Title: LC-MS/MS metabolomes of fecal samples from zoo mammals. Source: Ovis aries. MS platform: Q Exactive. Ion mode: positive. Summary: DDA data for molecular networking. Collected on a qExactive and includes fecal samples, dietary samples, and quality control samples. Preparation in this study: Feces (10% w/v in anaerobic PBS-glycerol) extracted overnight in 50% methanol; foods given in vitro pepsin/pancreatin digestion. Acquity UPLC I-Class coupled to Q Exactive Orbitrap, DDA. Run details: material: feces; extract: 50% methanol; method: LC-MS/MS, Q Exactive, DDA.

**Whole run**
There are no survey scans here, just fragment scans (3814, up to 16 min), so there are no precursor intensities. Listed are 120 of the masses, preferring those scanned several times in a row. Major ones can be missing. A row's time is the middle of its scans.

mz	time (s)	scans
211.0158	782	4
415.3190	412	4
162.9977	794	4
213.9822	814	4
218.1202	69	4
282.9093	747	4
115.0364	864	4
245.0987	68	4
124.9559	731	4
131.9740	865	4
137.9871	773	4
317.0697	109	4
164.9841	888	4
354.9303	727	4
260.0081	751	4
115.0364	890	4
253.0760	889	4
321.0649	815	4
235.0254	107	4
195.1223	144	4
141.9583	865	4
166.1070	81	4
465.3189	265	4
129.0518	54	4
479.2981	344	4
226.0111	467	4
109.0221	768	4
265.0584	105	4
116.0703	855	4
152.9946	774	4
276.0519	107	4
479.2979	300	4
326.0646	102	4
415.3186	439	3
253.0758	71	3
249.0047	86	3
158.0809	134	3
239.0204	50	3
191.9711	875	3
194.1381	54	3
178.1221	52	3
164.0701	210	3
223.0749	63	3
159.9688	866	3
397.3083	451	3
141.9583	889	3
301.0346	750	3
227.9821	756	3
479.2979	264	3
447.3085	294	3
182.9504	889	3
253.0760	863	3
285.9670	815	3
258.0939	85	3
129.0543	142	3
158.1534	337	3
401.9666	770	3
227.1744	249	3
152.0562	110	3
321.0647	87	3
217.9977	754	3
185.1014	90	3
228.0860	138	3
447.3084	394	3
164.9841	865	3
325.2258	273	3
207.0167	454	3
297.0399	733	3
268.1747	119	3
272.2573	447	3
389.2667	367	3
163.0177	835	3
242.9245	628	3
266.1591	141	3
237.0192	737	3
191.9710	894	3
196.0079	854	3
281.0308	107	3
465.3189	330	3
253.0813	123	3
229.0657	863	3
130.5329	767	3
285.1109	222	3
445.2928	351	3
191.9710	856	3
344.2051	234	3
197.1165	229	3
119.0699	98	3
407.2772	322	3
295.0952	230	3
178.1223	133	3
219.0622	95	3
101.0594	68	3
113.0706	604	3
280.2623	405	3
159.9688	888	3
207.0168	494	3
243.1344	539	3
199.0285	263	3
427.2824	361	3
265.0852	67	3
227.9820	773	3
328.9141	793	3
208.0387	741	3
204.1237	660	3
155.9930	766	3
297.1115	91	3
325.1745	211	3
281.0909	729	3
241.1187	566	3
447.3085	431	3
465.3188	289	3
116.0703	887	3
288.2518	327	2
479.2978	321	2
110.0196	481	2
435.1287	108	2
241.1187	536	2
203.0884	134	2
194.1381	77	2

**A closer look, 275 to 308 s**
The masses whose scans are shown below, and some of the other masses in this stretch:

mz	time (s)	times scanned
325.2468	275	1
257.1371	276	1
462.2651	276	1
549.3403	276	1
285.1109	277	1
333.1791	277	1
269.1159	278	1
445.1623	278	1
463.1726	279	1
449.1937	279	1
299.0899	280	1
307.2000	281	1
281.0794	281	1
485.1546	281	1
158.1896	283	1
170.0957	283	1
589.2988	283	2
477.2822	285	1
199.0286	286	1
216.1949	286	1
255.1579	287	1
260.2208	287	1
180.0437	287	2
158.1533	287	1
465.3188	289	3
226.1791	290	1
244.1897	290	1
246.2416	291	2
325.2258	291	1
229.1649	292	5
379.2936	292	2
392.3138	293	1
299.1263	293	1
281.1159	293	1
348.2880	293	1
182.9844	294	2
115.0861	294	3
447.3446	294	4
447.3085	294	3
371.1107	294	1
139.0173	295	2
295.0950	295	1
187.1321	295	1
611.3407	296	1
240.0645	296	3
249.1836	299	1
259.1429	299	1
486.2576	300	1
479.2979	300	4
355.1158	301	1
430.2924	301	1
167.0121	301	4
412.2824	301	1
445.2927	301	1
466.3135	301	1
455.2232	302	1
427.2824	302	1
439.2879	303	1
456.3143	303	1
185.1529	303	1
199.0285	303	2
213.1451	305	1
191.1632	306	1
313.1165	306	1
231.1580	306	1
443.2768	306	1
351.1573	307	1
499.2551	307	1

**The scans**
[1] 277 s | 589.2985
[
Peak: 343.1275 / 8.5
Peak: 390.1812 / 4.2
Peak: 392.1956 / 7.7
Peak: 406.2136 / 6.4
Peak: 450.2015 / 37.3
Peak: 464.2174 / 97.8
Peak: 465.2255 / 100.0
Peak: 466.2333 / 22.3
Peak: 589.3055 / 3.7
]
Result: C33H41N4O6+; most likely C33H40N4O6 as [M+H]+. No structure assigned. Likely class: Tetrapyrroles and derivatives.
Annotated peaks: 343.1275 C18H19N2O5+ | 390.1812 C23H24N3O3+ | 392.1956 C23H26N3O3+ | 450.2015 C25H28N3O5+ | 464.2174 C26H30N3O5+ | 466.2333 C26H32N3O5+ | 589.3055 C33H41N4O6+ precursor
Chance of each structure for C33H40N4O6 [M+H]+: CC=C1C(=CC2=NC(=Cc3[nH]c(CC4NC(=O)C(CC)=C4C)c(C)c3CCC(=O)O)C(CCC(=O)O)=C2C)NC(=O)C1C (in silico) 0.13 | not listed 0.87

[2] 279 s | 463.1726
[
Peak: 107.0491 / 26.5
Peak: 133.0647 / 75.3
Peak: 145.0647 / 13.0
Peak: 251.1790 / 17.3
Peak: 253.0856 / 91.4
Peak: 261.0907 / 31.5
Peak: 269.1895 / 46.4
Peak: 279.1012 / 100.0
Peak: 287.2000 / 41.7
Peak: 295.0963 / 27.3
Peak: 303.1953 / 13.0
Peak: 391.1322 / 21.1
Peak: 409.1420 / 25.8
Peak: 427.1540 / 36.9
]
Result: Ion formula probably C27H27O7+.
Annotated peaks: 107.0491 C7H7O+ | 133.0647 C9H9O+ | 145.0647 C10H9O+ | 251.1790 C19H23+ | 253.0856 C16H13O3+ | 261.0907 C18H13O2+ | 279.1012 C18H15O3+ | 295.0963 C18H15O4+ | 391.1322 C27H19O3+ | 409.1420 C27H21O4+ (loss of 3 H2O) | 427.1540 C27H23O5+ (loss of 2 H2O)

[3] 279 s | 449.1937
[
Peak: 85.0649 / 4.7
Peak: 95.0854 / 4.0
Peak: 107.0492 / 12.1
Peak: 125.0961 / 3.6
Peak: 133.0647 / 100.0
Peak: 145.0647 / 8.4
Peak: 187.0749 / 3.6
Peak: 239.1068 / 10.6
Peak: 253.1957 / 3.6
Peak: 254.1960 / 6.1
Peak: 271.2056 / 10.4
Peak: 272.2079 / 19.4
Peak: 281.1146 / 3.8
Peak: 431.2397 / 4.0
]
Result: C27H29O6+; most likely C27H28O6 as [M+H]+. No structure assigned.
Annotated peaks: 85.0649 C5H9O+ | 95.0854 C7H11+ | 107.0492 C7H7O+ | 133.0647 C9H9O+ | 145.0647 C10H9O+ | 239.1068 C16H15O2+

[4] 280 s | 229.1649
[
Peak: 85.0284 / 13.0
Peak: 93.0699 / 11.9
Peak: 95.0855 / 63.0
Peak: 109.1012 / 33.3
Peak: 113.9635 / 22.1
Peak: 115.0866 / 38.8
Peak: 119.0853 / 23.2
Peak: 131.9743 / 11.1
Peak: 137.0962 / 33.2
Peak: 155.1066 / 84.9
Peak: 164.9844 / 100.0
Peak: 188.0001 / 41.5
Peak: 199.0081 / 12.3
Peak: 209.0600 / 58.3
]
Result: Composition C10H21N4O2+; not identified further. A better scan would help confirm this.
Annotated peaks: 85.0284 C4H5O2+ | 93.0699 C7H9+ | 95.0855 C7H11+ | 109.1012 C8H13+ | 115.0866 C5H11N2O+
Chance of each structure for C5H10N2O [2M+H]+: N-Nitrosopiperidine (NPIP), O=NN1CCCCC1 0.15 | 1,3-Dimethyl-2-imidazolidinone, CN1CCN(C)C1=O 0.06 | not listed 0.79

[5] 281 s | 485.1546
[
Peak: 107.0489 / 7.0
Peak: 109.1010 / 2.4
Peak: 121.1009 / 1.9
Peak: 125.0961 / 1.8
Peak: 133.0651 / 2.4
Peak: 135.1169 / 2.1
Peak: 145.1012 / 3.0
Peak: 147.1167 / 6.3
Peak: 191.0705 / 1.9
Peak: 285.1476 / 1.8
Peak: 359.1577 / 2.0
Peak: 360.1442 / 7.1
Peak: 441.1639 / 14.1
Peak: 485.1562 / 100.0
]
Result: C27H26NaO7+; most likely C27H26O7 as [M+Na]+. No structure assigned. This ion alone may not settle the call.
Annotated peaks: 107.0489 C7H7O+ | 109.1010 C8H13+ | 121.1009 C9H13+ | 125.0961 C8H13O+ | 133.0651 C9H9O+ | 135.1169 C10H15+ | 145.1012 C11H13+ | 147.1167 C11H15+ | 191.0705 C11H11O3+ | 285.1476 C18H21O3+ | 485.1562 C27H26NaO7+ precursor

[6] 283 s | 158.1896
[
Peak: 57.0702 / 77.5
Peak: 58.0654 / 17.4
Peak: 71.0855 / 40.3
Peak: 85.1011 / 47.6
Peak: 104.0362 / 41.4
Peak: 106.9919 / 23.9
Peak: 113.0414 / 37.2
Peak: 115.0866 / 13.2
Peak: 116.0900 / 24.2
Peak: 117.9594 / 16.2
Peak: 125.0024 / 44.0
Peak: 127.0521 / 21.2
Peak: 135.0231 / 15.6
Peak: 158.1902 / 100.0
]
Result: Composition C10H24N+; not identified further.

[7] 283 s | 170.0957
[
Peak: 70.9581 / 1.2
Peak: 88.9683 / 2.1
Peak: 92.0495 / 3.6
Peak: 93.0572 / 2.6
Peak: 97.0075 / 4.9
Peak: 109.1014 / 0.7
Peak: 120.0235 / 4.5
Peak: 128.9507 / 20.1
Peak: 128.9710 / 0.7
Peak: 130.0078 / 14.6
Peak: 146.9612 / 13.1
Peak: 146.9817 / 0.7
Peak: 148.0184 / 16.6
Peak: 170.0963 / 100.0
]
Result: Ion formula probably C12H12N+.

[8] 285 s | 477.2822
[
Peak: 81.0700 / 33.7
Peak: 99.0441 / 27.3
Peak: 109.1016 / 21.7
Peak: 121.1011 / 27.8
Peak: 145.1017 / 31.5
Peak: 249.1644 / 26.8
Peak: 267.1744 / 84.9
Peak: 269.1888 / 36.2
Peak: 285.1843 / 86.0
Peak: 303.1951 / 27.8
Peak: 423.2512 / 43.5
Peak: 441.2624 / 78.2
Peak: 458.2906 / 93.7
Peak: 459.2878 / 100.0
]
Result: Ion formula probably C27H41O7+. A better scan would help confirm this.
Annotated peaks: 81.0700 C6H9+ | 99.0441 C5H7O2+ | 109.1016 C8H13+ | 121.1011 C9H13+ | 145.1017 C11H13+ | 249.1644 C19H21+ | 267.1744 C19H23O+ | 269.1888 C19H25O+ | 285.1843 C19H25O2+ | 303.1951 C19H27O3+ | 423.2512 C27H35O4+ (loss of 3 H2O) | 441.2624 C27H37O5+ (loss of 2 H2O)

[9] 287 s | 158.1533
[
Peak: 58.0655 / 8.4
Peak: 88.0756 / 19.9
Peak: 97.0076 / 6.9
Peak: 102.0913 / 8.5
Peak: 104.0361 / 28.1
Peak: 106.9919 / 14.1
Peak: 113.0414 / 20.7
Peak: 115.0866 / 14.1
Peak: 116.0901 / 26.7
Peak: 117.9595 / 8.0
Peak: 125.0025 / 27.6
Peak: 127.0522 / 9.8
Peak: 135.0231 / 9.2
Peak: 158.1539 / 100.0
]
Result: Ion formula probably C9H20NO+. Possibly formed in the source.

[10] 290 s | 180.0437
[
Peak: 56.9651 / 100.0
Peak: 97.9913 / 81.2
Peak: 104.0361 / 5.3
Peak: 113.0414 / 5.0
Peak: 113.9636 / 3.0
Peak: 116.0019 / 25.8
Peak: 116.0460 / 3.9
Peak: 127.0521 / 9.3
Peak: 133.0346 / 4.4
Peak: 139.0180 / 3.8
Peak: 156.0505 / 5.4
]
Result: Reads as calcium adduct ion (CaC6H10N3O+).

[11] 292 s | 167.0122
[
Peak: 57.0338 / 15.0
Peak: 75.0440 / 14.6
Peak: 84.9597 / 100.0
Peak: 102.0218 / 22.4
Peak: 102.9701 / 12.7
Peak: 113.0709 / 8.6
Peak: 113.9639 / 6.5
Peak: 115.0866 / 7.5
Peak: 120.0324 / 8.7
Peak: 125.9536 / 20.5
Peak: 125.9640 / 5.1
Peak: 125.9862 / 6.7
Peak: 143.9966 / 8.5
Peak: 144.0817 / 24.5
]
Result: Reads as calcium adduct ion (CaC5H7N2O2+).

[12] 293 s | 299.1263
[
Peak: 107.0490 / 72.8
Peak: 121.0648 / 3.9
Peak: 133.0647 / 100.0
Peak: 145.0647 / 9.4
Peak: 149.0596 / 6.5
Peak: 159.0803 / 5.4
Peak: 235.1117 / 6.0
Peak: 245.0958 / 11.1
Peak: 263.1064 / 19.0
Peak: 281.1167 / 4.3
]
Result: [M+H]+ of Enterolactone (C18H18O4); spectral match. O=C1OCC(Cc2cccc(O)c2)C1Cc1cccc(O)c1.
Annotated peaks: 107.0490 C7H7O+ | 121.0648 C8H9O+ | 133.0647 C9H9O+ | 145.0647 C10H9O+ | 149.0596 C9H9O2+ | 159.0803 C11H11O+ | 235.1117 C17H15O+ (loss of CH2O2 + H2O) | 245.0958 C18H13O+ (loss of 3 H2O) | 263.1064 C18H15O2+ (loss of 2 H2O) | 281.1167 C18H17O3+ (loss of H2O)

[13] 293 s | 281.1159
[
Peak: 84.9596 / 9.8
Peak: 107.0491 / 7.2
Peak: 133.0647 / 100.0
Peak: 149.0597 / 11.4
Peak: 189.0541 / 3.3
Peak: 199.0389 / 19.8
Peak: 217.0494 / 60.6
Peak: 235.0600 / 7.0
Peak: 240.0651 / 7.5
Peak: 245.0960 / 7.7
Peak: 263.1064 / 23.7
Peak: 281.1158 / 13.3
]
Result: Comes out with scan 12, and together they fit one molecule, C18H18O4, as [M+H]+ there and [M+H-H2O]+ here. So this ion is probably C18H17O3+.
Annotated peaks: 107.0491 C7H7O+ | 133.0647 C9H9O+ | 149.0597 C9H9O2+ | 199.0389 C12H7O3+ (loss of C6H10) | 245.0960 C18H13O+ (loss of 2 H2O) | 263.1064 C18H15O2+ (loss of H2O) | 281.1158 C18H17O3+ precursor

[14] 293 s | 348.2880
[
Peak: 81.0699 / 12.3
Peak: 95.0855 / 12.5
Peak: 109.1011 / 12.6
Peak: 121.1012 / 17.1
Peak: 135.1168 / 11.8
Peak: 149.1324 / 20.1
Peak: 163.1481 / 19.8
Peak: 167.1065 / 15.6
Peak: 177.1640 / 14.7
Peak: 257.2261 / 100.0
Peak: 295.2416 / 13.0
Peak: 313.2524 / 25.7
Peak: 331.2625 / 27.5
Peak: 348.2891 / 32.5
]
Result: Composition C22H38NO2+; not identified further.
Annotated peaks: 81.0699 C6H9+ | 95.0855 C7H11+ | 109.1011 C8H13+ | 121.1012 C9H13+ | 135.1168 C10H15+ | 149.1324 C11H17+ | 163.1481 C12H19+ | 167.1065 C10H15O2+ | 177.1640 C13H21+ | 257.2261 C19H29+ (loss of C3H9NO2) | 295.2416 C22H31+ (loss of 2 H2O + NH3) | 313.2524 C22H33O+ (loss of H2O + NH3) | 331.2625 C22H35O2+ (loss of NH3) | 348.2891 C22H38NO2+ precursor

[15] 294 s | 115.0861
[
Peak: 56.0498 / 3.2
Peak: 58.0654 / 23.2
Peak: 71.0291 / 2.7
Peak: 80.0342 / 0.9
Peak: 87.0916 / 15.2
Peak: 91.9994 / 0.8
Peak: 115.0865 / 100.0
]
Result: Tentatively 1,3-Dimethyl-2-imidazolidinone, CN1CCN(C)C1=O (C5H10N2O, [M+H]+).
Annotated peaks: 56.0498 C3H6N+ (loss of C2H5NO) | 58.0654 C3H8N+ (loss of C2H3NO) | 87.0916 C4H11N2+ (loss of CO) | 115.0865 C5H11N2O+ precursor
Chance of each structure for C5H10N2O [M+H]+: 1,3-Dimethyl-2-imidazolidinone, CN1CCN(C)C1=O 0.68 | 1-methylpiperazin-2-one, CN1CCNCC1=O 0.07 | not listed 0.25

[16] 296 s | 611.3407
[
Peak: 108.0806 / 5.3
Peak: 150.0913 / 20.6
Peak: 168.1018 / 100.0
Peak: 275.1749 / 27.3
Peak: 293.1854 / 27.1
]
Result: Ion formula probably C33H47N4O7+. A better scan would help confirm this.
Annotated peaks: 108.0806 C7H10N+ | 150.0913 C9H12NO+ | 168.1018 C9H14NO2+ | 275.1749 C16H23N2O2+ | 293.1854 C16H25N2O3+

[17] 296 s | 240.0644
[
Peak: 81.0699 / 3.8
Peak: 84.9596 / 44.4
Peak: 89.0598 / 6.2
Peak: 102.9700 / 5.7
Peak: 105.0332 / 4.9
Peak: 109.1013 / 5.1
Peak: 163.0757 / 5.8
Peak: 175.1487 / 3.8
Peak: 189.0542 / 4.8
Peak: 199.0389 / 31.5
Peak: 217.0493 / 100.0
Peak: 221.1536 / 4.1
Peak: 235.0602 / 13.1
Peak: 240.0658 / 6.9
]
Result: Reads as calcium adduct ion (CaC8H14N3O3+).

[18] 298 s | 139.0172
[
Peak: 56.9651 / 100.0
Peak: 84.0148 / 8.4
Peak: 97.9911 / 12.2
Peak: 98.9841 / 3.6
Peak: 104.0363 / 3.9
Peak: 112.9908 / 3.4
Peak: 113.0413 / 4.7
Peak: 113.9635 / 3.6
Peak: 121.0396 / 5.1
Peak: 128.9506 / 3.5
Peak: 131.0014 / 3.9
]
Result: Reads as calcium adduct ion (CaC4H7N2O+).

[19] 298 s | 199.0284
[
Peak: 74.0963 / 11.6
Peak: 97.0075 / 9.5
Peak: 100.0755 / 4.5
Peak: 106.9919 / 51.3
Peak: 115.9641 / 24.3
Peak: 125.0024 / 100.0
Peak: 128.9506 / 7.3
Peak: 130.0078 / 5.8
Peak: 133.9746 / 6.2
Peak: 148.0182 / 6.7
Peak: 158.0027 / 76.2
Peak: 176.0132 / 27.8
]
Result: Reads as inorganic or metal-containing ion. A better scan would help confirm this.

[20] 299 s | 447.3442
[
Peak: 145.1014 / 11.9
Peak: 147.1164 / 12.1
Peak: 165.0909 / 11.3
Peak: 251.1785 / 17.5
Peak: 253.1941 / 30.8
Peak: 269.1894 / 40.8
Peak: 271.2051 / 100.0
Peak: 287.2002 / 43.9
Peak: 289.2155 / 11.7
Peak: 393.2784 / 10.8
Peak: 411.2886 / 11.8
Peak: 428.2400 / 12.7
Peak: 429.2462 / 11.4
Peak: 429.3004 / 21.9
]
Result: Ion formula probably C28H47O4+.
Annotated peaks: 145.1014 C11H13+ | 147.1164 C11H15+ | 165.0909 C10H13O2+ | 271.2051 C19H27O+ | 287.2002 C19H27O2+ | 289.2155 C19H29O2+

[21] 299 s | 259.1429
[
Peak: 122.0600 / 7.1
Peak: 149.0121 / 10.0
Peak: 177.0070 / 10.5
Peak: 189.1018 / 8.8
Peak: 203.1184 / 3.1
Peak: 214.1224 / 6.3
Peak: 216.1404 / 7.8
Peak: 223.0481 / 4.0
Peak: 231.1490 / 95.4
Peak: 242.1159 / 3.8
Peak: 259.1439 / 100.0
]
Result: Ion formula probably C15H19N2O2+.
Annotated peaks: 122.0600 C7H8NO+ | 189.1018 C11H13N2O+ (loss of C4H6O) | 214.1224 C14H16NO+ (loss of CH3NO) | 231.1490 C14H19N2O+ (loss of CO) | 259.1439 C15H19N2O2+ precursor

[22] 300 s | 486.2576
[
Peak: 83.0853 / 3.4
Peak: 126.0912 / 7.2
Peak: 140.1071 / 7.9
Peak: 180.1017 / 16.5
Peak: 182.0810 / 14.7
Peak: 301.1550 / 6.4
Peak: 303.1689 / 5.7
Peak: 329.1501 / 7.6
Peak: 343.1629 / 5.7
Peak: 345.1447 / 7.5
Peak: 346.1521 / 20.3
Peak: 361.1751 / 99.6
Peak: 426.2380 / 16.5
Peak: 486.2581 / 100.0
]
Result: Ion formula probably C26H36N3O6+.
Annotated peaks: 126.0912 C7H12NO+ | 140.1071 C8H14NO+ | 180.1017 C10H14NO2+ | 182.0810 C9H12NO3+ | 301.1550 C17H21N2O3+ | 303.1689 C17H23N2O3+ | 329.1501 C18H21N2O4+ | 345.1447 C18H21N2O5+ | 346.1521 C18H22N2O5+• | 361.1751 C19H25N2O5+ | 426.2380 C24H32N3O4+ (loss of C2H4O2) | 486.2581 C26H36N3O6+ precursor

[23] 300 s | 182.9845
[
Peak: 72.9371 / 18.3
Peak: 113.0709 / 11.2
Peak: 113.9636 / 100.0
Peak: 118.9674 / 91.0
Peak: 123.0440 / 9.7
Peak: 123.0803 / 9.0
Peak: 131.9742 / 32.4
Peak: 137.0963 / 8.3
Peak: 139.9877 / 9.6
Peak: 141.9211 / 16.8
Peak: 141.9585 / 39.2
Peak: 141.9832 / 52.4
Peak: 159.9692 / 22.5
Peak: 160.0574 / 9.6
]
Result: Reads as inorganic or metal-containing ion.

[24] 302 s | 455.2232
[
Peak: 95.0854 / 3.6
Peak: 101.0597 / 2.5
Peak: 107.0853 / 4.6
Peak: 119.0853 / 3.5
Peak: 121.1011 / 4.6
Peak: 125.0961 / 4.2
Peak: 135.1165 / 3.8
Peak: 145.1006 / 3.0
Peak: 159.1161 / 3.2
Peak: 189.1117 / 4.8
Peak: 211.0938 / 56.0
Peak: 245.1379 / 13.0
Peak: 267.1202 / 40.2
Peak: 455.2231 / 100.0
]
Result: Ion formula probably C21H36NaO9+.
Annotated peaks: 95.0854 C7H11+ | 101.0597 C5H9O2+ | 107.0853 C8H11+ | 119.0853 C9H11+ | 121.1011 C9H13+ | 125.0961 C8H13O+ | 135.1165 C10H15+ | 145.1006 C11H13+ | 159.1161 C12H15+ | 189.1117 C9H17O4+ | 211.0938 C9H16NaO4+ | 245.1379 C12H21O5+ | 267.1202 C12H20NaO5+ | 455.2231 C21H36NaO9+ precursor

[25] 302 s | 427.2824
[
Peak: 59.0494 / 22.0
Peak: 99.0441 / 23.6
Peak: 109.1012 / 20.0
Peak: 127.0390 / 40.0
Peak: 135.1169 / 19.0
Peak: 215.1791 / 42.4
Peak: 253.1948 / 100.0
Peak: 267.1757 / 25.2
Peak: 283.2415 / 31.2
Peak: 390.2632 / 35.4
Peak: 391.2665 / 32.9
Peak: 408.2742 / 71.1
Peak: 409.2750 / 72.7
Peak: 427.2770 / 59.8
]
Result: Low-mass fragments fit 135.1169 C10H15+, 127.0390 C6H7O3+, 109.1012 C8H13+, 99.0441 C5H7O2+, 59.0494 C3H7O+.

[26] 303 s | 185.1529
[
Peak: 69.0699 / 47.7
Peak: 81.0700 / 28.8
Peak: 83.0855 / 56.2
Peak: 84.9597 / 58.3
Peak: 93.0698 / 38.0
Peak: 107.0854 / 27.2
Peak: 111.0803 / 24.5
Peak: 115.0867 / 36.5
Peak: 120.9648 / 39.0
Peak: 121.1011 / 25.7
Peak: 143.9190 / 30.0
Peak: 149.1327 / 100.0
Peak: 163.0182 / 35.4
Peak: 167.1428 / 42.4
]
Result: Likely delta-Undecalactone, CCCCCCC1CCCC(=O)O1 or a close isomer (C11H20O2, [M+H]+).
Annotated peaks: 69.0699 C5H9+ | 81.0700 C6H9+ | 83.0855 C6H11+ | 93.0698 C7H9+ | 107.0854 C8H11+ | 111.0803 C7H11O+ (loss of C4H10O) | 121.1011 C9H13+ | 149.1327 C11H17+ (loss of 2 H2O) | 167.1428 C11H19O+ (loss of H2O)
Chance of each structure: delta-Undecalactone, CCCCCCC1CCCC(=O)O1 as [M+H]+ 0.15 | 11-hydroxyundecanoic acid, O=C(O)CCCCCCCCCCO as [M+H-H2O]+ 0.06 | CCCCCCC1(C)CCC(=O)O1 as [M+H]+ 0.04 | not listed 0.75

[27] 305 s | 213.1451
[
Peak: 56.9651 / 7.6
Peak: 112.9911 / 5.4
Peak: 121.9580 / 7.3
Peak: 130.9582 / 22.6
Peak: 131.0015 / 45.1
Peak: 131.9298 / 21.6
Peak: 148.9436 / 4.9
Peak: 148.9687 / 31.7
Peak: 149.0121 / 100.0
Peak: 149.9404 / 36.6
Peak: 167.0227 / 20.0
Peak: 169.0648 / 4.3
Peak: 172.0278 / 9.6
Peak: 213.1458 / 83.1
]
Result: Reads as inorganic or metal-containing ion. A better scan would help confirm this.

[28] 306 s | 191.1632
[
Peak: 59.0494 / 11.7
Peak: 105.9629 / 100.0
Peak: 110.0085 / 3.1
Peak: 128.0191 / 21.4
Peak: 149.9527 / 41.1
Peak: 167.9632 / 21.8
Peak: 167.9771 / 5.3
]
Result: Ion formula probably C10H23O3+. The call may need more than this one scan. Some main peaks are unassigned, so the spectrum may be mixed.

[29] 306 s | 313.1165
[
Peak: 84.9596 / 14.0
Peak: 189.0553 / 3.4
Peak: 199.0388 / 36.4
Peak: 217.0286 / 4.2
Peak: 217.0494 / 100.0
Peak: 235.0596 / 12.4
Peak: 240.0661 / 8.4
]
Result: Candidate ion formulas, none certain: C17H17N2O4+ 0.84. If right, neutral C17H16N2O4, [M+H]+. Under C17H17N2O4+: fragments: 240.0661 C14H10NO3+, 217.0494 C12H9O4+, 199.0388 C12H7O3+.

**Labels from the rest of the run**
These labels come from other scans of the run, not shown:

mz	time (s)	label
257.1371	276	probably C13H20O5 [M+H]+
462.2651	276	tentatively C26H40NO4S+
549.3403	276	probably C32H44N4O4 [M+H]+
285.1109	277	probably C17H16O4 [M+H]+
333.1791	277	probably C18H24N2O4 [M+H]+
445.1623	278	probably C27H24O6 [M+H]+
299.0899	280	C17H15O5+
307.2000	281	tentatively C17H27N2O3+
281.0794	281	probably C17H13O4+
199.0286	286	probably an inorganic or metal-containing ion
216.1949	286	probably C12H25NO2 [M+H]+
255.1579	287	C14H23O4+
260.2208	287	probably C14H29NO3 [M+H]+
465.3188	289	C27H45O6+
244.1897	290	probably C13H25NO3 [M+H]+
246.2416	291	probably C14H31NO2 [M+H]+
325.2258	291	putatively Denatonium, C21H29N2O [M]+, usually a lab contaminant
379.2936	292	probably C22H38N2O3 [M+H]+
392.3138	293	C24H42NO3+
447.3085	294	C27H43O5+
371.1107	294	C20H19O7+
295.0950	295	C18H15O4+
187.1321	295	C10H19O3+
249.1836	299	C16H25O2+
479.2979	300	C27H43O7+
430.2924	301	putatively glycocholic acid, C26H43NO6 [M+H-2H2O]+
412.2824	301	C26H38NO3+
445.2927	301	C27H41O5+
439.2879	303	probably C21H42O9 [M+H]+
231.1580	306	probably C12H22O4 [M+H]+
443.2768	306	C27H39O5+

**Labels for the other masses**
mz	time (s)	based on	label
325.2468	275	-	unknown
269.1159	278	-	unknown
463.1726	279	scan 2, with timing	probably [M+H]+ of the molecule that gives 485.1546 (C27H26O7)
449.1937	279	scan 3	probably C27H28O6 [M+H]+
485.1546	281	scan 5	probably C27H26O7 [M+Na]+
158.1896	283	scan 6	probably C10H24N+
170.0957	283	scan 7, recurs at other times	tentatively C12H12N+ (perhaps background, or a peak's tail)
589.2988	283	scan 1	probably C33H40N4O6 [M+H]+
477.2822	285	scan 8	tentatively C27H41O7+
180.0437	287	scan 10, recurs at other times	probably a calcium adduct ion (perhaps background, or a peak's tail)
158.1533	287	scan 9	tentatively C9H20NO+
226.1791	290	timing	probably [M+H-H2O]+ of the molecule that gives 244.1897 (C13H25NO3)
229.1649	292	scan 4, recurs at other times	probably C10H21N4O2+ (perhaps background, or a peak's tail)
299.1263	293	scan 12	putatively Enterolactone, C18H18O4 [M+H]+
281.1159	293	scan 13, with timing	probably [M+H-H2O]+ of the molecule that gives 299.1263 (putatively Enterolactone)
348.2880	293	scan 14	C22H38NO2+
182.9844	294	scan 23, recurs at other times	probably an inorganic or metal-containing ion (perhaps background, or a peak's tail)
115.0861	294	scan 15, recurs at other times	tentatively 1,3-Dimethyl-2-imidazolidinone, C5H10N2O [M+H]+ (perhaps background, or a peak's tail)
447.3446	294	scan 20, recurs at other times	tentatively C28H47O4+ (perhaps background, or a peak's tail)
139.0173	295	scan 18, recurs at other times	probably a calcium adduct ion (perhaps background, or a peak's tail)
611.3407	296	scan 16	tentatively C33H47N4O7+
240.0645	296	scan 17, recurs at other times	probably a calcium adduct ion (perhaps background, or a peak's tail)
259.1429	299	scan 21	tentatively C15H19N2O2+
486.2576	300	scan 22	tentatively C26H36N3O6+
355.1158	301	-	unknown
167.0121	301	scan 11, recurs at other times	probably a calcium adduct ion (perhaps background, or a peak's tail)
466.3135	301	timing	probably [M+H]+ of the molecule that gives 430.2924 (putatively glycocholic acid)
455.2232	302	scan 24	tentatively C21H36NaO9+
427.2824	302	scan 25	unknown
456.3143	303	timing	probably [M+NH4]+ of the molecule that gives 439.2879 (C21H42O9)
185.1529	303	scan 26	likely delta-Undecalactone or an isomer, C11H20O2 [M+H]+
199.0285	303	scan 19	probably an inorganic or metal-containing ion
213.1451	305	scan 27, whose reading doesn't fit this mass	unknown
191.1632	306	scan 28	tentatively C10H23O3+ (the spectrum may be mixed)
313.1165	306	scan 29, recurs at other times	unknown (perhaps background, or a peak's tail)
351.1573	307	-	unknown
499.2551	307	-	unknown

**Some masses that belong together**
- At 281 s, 2 masses probably come from one molecule, C27H26O7: 485.1546 [M+Na]+ and 463.1726 [M+H]+.
- At 290 s, 2 masses probably come from one molecule, C13H25NO3: 244.1897 [M+H]+ and 226.1791 [M+H-H2O]+.
- At 293 s, 2 masses probably come from one molecule, putatively Enterolactone (C18H18O4): 299.1263 [M+H]+ and 281.1159 [M+H-H2O]+.
- At 301 s, 2 masses probably come from one molecule, putatively glycocholic acid (C26H43NO6): 430.2924 [M+H-2H2O]+ and 466.3135 [M+H]+.
- At 303 s, 2 masses probably come from one molecule, C21H42O9: 439.2879 [M+H]+ and 456.3143 [M+NH4]+.